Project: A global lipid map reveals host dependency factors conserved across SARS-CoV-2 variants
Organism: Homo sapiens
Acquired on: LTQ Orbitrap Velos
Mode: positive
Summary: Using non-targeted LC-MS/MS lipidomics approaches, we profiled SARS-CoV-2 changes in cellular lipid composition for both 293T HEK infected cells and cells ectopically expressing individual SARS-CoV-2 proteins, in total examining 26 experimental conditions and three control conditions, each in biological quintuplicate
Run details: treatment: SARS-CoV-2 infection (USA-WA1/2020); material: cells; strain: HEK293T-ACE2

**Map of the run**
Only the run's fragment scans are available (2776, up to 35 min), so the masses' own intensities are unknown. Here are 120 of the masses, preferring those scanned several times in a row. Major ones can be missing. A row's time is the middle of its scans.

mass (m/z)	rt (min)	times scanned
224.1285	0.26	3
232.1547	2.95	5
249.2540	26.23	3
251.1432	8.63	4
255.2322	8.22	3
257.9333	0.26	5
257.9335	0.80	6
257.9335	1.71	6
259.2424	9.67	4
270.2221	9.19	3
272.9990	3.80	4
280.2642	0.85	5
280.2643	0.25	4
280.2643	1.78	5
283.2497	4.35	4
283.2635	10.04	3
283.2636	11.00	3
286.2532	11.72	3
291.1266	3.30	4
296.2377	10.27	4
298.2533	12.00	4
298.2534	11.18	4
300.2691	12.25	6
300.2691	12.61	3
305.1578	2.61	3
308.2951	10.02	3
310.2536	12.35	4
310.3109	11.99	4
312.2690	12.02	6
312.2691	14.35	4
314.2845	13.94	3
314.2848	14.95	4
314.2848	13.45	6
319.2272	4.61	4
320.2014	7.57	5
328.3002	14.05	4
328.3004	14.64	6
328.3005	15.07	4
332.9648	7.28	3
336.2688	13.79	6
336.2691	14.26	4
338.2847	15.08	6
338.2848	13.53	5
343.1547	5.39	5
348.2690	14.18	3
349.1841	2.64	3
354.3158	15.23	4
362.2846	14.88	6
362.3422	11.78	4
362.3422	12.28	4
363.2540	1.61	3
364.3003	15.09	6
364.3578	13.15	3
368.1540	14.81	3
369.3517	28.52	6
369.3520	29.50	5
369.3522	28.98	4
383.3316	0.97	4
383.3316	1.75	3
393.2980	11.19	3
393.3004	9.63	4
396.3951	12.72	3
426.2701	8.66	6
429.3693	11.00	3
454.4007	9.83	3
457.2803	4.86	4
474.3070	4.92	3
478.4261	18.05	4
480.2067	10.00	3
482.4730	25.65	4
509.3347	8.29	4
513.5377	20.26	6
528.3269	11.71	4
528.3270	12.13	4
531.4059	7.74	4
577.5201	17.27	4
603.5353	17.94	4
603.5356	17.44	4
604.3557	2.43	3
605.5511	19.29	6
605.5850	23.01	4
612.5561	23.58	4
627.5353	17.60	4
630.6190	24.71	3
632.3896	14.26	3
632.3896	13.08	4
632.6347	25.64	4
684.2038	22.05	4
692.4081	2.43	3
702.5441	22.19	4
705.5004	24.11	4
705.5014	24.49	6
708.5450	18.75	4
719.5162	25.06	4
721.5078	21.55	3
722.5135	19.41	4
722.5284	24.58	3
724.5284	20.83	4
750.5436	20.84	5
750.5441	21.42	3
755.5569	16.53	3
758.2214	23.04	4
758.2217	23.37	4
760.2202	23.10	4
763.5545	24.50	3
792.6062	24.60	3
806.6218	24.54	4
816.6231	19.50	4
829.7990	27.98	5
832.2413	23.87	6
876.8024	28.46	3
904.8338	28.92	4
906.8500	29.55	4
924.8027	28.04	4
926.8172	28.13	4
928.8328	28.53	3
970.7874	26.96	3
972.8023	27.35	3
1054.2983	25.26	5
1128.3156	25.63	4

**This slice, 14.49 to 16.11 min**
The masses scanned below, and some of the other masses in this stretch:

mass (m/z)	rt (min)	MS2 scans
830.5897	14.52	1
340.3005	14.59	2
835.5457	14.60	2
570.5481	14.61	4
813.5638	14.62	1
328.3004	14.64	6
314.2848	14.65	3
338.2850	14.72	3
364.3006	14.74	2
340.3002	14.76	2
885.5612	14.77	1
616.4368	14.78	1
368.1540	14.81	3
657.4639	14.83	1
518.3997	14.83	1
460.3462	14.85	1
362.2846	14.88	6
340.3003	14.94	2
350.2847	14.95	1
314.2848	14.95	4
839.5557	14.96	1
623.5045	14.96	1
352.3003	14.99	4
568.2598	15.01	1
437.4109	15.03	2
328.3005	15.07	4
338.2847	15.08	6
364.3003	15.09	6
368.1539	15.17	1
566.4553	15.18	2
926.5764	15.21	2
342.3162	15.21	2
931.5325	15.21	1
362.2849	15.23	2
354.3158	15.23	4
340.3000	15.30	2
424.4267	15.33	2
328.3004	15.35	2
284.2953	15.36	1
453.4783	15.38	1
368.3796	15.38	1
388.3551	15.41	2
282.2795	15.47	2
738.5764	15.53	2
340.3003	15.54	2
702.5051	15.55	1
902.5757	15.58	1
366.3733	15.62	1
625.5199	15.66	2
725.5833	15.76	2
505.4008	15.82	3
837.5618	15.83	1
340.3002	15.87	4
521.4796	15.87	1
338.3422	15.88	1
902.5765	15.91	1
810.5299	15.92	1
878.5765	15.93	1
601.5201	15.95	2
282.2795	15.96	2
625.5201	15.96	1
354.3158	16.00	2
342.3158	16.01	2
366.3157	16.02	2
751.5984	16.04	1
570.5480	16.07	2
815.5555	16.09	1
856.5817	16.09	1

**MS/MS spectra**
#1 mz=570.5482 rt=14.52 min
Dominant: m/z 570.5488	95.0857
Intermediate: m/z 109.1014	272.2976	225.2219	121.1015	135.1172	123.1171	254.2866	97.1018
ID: Low-mass fragments fit 135.1172 C10H15+, 123.1171 C9H15+, 121.1015 C9H13+, 109.1014 C8H13+, 95.0857 C7H11+.

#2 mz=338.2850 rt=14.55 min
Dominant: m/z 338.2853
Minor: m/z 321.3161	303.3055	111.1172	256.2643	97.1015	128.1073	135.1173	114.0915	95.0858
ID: Low-mass fragments fit 135.1173 C10H15+, 128.1073 C7H14NO+, 114.0915 C6H12NO+, 111.1172 C8H15+, 97.1015 C7H13+.

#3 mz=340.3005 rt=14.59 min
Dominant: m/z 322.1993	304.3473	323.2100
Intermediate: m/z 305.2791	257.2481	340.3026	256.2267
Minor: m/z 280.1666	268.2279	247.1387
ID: The ion is C24H38N+. This scan alone may not settle the call. Some main peaks are unassigned, so the spectrum may be mixed.

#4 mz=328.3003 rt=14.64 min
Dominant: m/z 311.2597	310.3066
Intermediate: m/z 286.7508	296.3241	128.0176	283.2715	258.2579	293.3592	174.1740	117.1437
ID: Ion formula probably C23H38N+. Some main peaks are unassigned, so the spectrum may be mixed.

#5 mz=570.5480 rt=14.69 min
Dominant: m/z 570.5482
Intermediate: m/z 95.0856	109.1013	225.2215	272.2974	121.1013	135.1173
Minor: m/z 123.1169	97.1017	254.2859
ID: Low-mass fragments fit 135.1173 C10H15+, 123.1169 C9H15+, 121.1013 C9H13+, 109.1013 C8H13+, 95.0856 C7H11+. Candidate ion formulas, none certain: C35H72NO4+ 0.45.

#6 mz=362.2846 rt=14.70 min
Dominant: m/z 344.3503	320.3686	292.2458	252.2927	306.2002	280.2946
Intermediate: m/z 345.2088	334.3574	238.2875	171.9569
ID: The ion is C26H36N+. This scan alone may not settle the call. Some main peaks are unassigned, so the spectrum may be mixed.

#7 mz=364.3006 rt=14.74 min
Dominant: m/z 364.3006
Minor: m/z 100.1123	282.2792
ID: Ion formula probably C26H38N+. May be an in-source fragment.

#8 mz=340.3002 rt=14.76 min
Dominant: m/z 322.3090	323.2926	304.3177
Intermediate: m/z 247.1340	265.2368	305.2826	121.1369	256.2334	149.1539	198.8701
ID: The ion is C24H38N+. This scan alone may not settle the call. Some main peaks are unassigned, so the spectrum may be mixed.

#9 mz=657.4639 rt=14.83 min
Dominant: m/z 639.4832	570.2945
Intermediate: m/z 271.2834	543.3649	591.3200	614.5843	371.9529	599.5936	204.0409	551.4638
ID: The ion is C42H61N2O4+. This ion alone may not settle the call.

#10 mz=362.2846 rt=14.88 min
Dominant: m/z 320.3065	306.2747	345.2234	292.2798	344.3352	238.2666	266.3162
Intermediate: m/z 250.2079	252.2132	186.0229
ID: The ion is C26H36N+. This scan alone may not settle the call. Some main peaks are unassigned, so the spectrum may be mixed.

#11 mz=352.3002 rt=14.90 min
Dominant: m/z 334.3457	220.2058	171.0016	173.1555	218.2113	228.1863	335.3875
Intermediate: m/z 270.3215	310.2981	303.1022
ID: Not annotated.

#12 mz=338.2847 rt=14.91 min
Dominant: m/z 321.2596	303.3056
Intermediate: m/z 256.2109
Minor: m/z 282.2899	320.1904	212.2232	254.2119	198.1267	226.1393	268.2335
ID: Ion formula probably C24H36N+.

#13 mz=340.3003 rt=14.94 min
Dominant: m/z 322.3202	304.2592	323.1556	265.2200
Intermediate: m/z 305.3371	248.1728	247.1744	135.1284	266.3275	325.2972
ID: The ion is C24H38N+. This scan alone may not settle the call. Some main peaks are unassigned, so the spectrum may be mixed.

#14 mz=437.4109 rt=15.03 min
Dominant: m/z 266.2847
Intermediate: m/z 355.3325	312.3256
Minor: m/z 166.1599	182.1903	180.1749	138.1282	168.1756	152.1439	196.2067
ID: Ion formula probably C27H53N2O2+.

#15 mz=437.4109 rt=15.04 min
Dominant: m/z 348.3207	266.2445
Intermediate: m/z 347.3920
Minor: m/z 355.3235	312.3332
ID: Ion formula probably C27H53N2O2+. This scan alone may not settle the call. Some main peaks are unassigned, so the spectrum may be mixed.

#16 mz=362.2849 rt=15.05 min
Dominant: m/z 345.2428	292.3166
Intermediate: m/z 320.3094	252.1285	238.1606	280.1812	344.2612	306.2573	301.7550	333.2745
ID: The ion is C26H36N+. This scan alone may not settle the call. Some main peaks are unassigned, so the spectrum may be mixed.

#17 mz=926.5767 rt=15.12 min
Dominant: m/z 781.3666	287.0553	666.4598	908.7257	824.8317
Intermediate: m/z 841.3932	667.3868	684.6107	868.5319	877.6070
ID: Ion formula probably C49H85NO13P+. This scan alone may not settle the call. Some main peaks are unassigned, so the spectrum may be mixed.

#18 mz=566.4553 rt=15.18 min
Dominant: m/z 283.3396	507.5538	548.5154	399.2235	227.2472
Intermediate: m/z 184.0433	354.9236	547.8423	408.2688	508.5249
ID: The ion is C30H65NO6P+. This scan alone may not settle the call. Some main peaks are unassigned, so the spectrum may be mixed.

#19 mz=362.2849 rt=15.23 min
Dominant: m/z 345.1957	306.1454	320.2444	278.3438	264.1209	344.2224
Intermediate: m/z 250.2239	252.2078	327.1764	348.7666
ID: No confident match or formula.

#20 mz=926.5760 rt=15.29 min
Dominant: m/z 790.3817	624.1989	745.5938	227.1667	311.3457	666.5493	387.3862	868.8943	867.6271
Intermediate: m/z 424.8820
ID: Ion formula probably C49H85NO13P+. Some main peaks are unassigned, so the spectrum may be mixed.

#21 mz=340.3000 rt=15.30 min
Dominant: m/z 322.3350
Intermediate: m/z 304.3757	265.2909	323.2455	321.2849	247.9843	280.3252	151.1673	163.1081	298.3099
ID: No confident match or formula.

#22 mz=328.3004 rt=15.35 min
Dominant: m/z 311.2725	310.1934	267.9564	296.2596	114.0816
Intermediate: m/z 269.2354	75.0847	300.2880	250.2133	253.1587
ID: Ion formula probably C23H38N+. Some main peaks are unassigned, so the spectrum may be mixed.

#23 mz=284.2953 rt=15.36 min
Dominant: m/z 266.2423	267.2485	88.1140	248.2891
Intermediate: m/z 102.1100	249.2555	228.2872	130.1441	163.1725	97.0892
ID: Ion formula probably C18H38NO+. Some main peaks are unassigned, so the spectrum may be mixed.

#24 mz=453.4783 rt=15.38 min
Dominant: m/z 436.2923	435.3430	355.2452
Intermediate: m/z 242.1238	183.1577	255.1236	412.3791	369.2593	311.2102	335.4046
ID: Ion formula probably C29H61N2O+. This scan alone may not settle the call. Some main peaks are unassigned, so the spectrum may be mixed.

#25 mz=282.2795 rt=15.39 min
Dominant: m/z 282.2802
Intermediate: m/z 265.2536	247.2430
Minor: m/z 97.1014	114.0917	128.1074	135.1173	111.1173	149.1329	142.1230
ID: Neutral losses: NH3 to 265.2536, H2O + NH3 to 247.2430. Fragment formulas: 265.2536 C18H33O+, 247.2430 C18H31+, 114.0917 C6H12NO+, 97.1014 C7H13+. Tentatively the lipid FA 18:1 amide (C18H35NO, [M+H]+).

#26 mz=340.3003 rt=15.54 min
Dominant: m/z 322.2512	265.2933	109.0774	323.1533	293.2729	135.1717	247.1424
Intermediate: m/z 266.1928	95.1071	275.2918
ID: The ion is C24H38N+. This scan alone may not settle the call.

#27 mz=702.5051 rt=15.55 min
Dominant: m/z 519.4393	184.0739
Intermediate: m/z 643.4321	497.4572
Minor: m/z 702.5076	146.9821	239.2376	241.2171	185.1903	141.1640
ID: Neutral losses: C3H9N to 643.4321. Tentatively the lipid PC O-28:0;O (C36H74NO8P, [M+Na]+).

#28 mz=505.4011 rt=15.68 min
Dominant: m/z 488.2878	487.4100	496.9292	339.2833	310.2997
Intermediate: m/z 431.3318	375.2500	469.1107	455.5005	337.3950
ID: Ion formula probably C30H53N2O4+. This scan alone may not settle the call. Some main peaks are unassigned, so the spectrum may be mixed.

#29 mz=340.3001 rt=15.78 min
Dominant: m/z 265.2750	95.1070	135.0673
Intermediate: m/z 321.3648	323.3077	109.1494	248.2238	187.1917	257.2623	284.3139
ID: Ion formula probably C24H38N+. This scan alone may not settle the call. Some main peaks are unassigned, so the spectrum may be mixed.

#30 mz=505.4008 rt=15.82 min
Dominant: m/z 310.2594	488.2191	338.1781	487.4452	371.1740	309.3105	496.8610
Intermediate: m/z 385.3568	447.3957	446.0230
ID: Ion formula probably C30H53N2O4+. This scan alone may not settle the call. Some main peaks are unassigned, so the spectrum may be mixed.

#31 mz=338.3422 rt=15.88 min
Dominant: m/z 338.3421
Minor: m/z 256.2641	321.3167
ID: Fragment formulas: 321.3167 C22H41O+, 256.2641 C16H34NO+. Ion C22H44NO+, likely [M+H]+ of C22H43NO; structure open.
Chance of each structure for C22H43NO [M+H]+: 0.11 N-cyclohexylhexadecanamide, CCCCCCCCCCCCCCCC(=O)NC1CCCCC1 | 0.89 not listed

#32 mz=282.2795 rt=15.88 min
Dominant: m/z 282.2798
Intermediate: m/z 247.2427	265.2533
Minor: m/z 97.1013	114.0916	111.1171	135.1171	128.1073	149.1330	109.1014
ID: Neutral losses: NH3 to 265.2533, H2O + NH3 to 247.2427. Tentatively the lipid FA 18:1 amide (C18H35NO, [M+H]+).

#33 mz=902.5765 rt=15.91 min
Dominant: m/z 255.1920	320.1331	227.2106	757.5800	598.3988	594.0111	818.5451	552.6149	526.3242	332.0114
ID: Ion formula probably C47H85NO13P+. This scan alone may not settle the call.

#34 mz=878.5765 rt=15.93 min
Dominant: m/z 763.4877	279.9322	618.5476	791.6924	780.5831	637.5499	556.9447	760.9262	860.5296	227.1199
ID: Ion formula probably C45H85NO13P+.

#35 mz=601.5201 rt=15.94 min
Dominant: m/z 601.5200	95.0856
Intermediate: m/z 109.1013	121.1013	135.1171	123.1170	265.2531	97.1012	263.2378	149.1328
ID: Ion C39H69O4+, likely [M+H-H2O]+ of C39H70O5; structure open.

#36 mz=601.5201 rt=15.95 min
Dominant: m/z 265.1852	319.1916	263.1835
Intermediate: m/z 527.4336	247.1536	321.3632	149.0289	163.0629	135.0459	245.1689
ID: Ion formula probably C39H69O4+. This scan alone may not settle the call. Some main peaks are unassigned, so the spectrum may be mixed.

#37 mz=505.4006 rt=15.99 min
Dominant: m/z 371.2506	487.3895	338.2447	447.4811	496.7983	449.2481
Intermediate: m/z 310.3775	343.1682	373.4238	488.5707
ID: Neutral losses: H2O to 487.3895. Ion formula probably C30H53N2O4+. Some main peaks are unassigned, so the spectrum may be mixed.

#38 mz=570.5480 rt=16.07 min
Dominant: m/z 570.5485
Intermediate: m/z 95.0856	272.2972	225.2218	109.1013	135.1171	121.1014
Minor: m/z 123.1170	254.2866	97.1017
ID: Low-mass fragments fit 135.1171 C10H15+, 123.1170 C9H15+, 121.1014 C9H13+, 109.1013 C8H13+, 95.0856 C7H11+.

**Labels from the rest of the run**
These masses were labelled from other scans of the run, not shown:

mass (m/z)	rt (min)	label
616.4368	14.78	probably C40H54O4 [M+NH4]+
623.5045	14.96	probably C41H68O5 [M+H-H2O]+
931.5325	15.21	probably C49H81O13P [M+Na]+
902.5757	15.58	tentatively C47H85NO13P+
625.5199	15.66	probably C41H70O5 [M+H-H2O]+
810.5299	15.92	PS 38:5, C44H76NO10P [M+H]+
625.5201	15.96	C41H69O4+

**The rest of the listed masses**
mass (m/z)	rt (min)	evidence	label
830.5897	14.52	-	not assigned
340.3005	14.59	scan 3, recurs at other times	probably C24H38N+ (the spectrum may be mixed) (perhaps background, or a peak's tail)
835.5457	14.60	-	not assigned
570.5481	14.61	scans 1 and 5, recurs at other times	not assigned (perhaps background, or a peak's tail)
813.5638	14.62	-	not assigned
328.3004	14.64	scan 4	tentatively C23H38N+ (the spectrum may be mixed)
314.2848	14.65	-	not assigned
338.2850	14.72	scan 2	not assigned
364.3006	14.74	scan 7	tentatively C26H38N+
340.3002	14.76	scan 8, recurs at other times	probably C24H38N+ (the spectrum may be mixed) (perhaps background, or a peak's tail)
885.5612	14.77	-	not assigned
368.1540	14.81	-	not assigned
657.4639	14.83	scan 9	probably C42H61N2O4+
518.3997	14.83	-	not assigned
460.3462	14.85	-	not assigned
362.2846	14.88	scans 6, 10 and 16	probably C26H36N+ (the spectrum may be mixed)
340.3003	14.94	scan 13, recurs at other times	probably C24H38N+ (the spectrum may be mixed) (perhaps background, or a peak's tail)
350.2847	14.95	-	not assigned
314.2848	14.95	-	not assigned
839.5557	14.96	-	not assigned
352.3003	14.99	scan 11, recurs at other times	not assigned (perhaps background, or a peak's tail)
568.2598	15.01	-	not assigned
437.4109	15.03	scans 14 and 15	tentatively C27H53N2O2+
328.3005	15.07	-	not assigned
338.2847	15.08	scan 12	tentatively C24H36N+
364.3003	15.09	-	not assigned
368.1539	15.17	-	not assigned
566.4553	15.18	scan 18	probably C30H65NO6P+ (the spectrum may be mixed)
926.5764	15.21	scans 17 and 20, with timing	probably [M+NH4]+ of the molecule that gives 931.5325 (C49H81O13P)
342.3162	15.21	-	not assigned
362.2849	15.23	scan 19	not assigned
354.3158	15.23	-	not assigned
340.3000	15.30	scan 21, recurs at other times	not assigned (perhaps background, or a peak's tail)
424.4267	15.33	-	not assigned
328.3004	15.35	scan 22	tentatively C23H38N+ (the spectrum may be mixed)
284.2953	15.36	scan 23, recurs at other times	tentatively C18H38NO+ (the spectrum may be mixed) (perhaps background, or a peak's tail)
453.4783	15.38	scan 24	tentatively C29H61N2O+ (the spectrum may be mixed)
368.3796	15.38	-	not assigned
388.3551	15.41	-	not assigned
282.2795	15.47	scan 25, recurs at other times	tentatively FA 18:1 amide, C18H35NO [M+H]+, usually a lab contaminant (perhaps background, or a peak's tail)
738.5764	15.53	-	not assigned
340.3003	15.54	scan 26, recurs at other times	probably C24H38N+ (perhaps background, or a peak's tail)
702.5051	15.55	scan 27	tentatively PC O-28:0;O, C36H74NO8P [M+Na]+
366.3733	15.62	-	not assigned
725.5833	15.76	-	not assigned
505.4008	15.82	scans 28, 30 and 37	tentatively C30H53N2O4+ (the spectrum may be mixed)
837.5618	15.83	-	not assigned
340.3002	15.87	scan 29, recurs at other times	tentatively C24H38N+ (the spectrum may be mixed) (perhaps background, or a peak's tail)
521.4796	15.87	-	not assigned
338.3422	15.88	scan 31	probably C22H43NO [M+H]+
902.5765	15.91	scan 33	tentatively C47H85NO13P+
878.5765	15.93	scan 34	tentatively C45H85NO13P+
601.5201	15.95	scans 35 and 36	probably C39H70O5 [M+H-H2O]+
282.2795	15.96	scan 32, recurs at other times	tentatively FA 18:1 amide, C18H35NO [M+H]+, usually a lab contaminant (perhaps background, or a peak's tail)
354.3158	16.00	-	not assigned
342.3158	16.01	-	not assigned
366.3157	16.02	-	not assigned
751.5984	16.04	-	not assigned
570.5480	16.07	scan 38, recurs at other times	not assigned (perhaps background, or a peak's tail)
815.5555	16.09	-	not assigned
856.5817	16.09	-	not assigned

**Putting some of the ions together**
- At 15.21 min, 2 masses probably come from one molecule, C49H81O13P: 931.5325 [M+Na]+ and 926.5764 [M+NH4]+.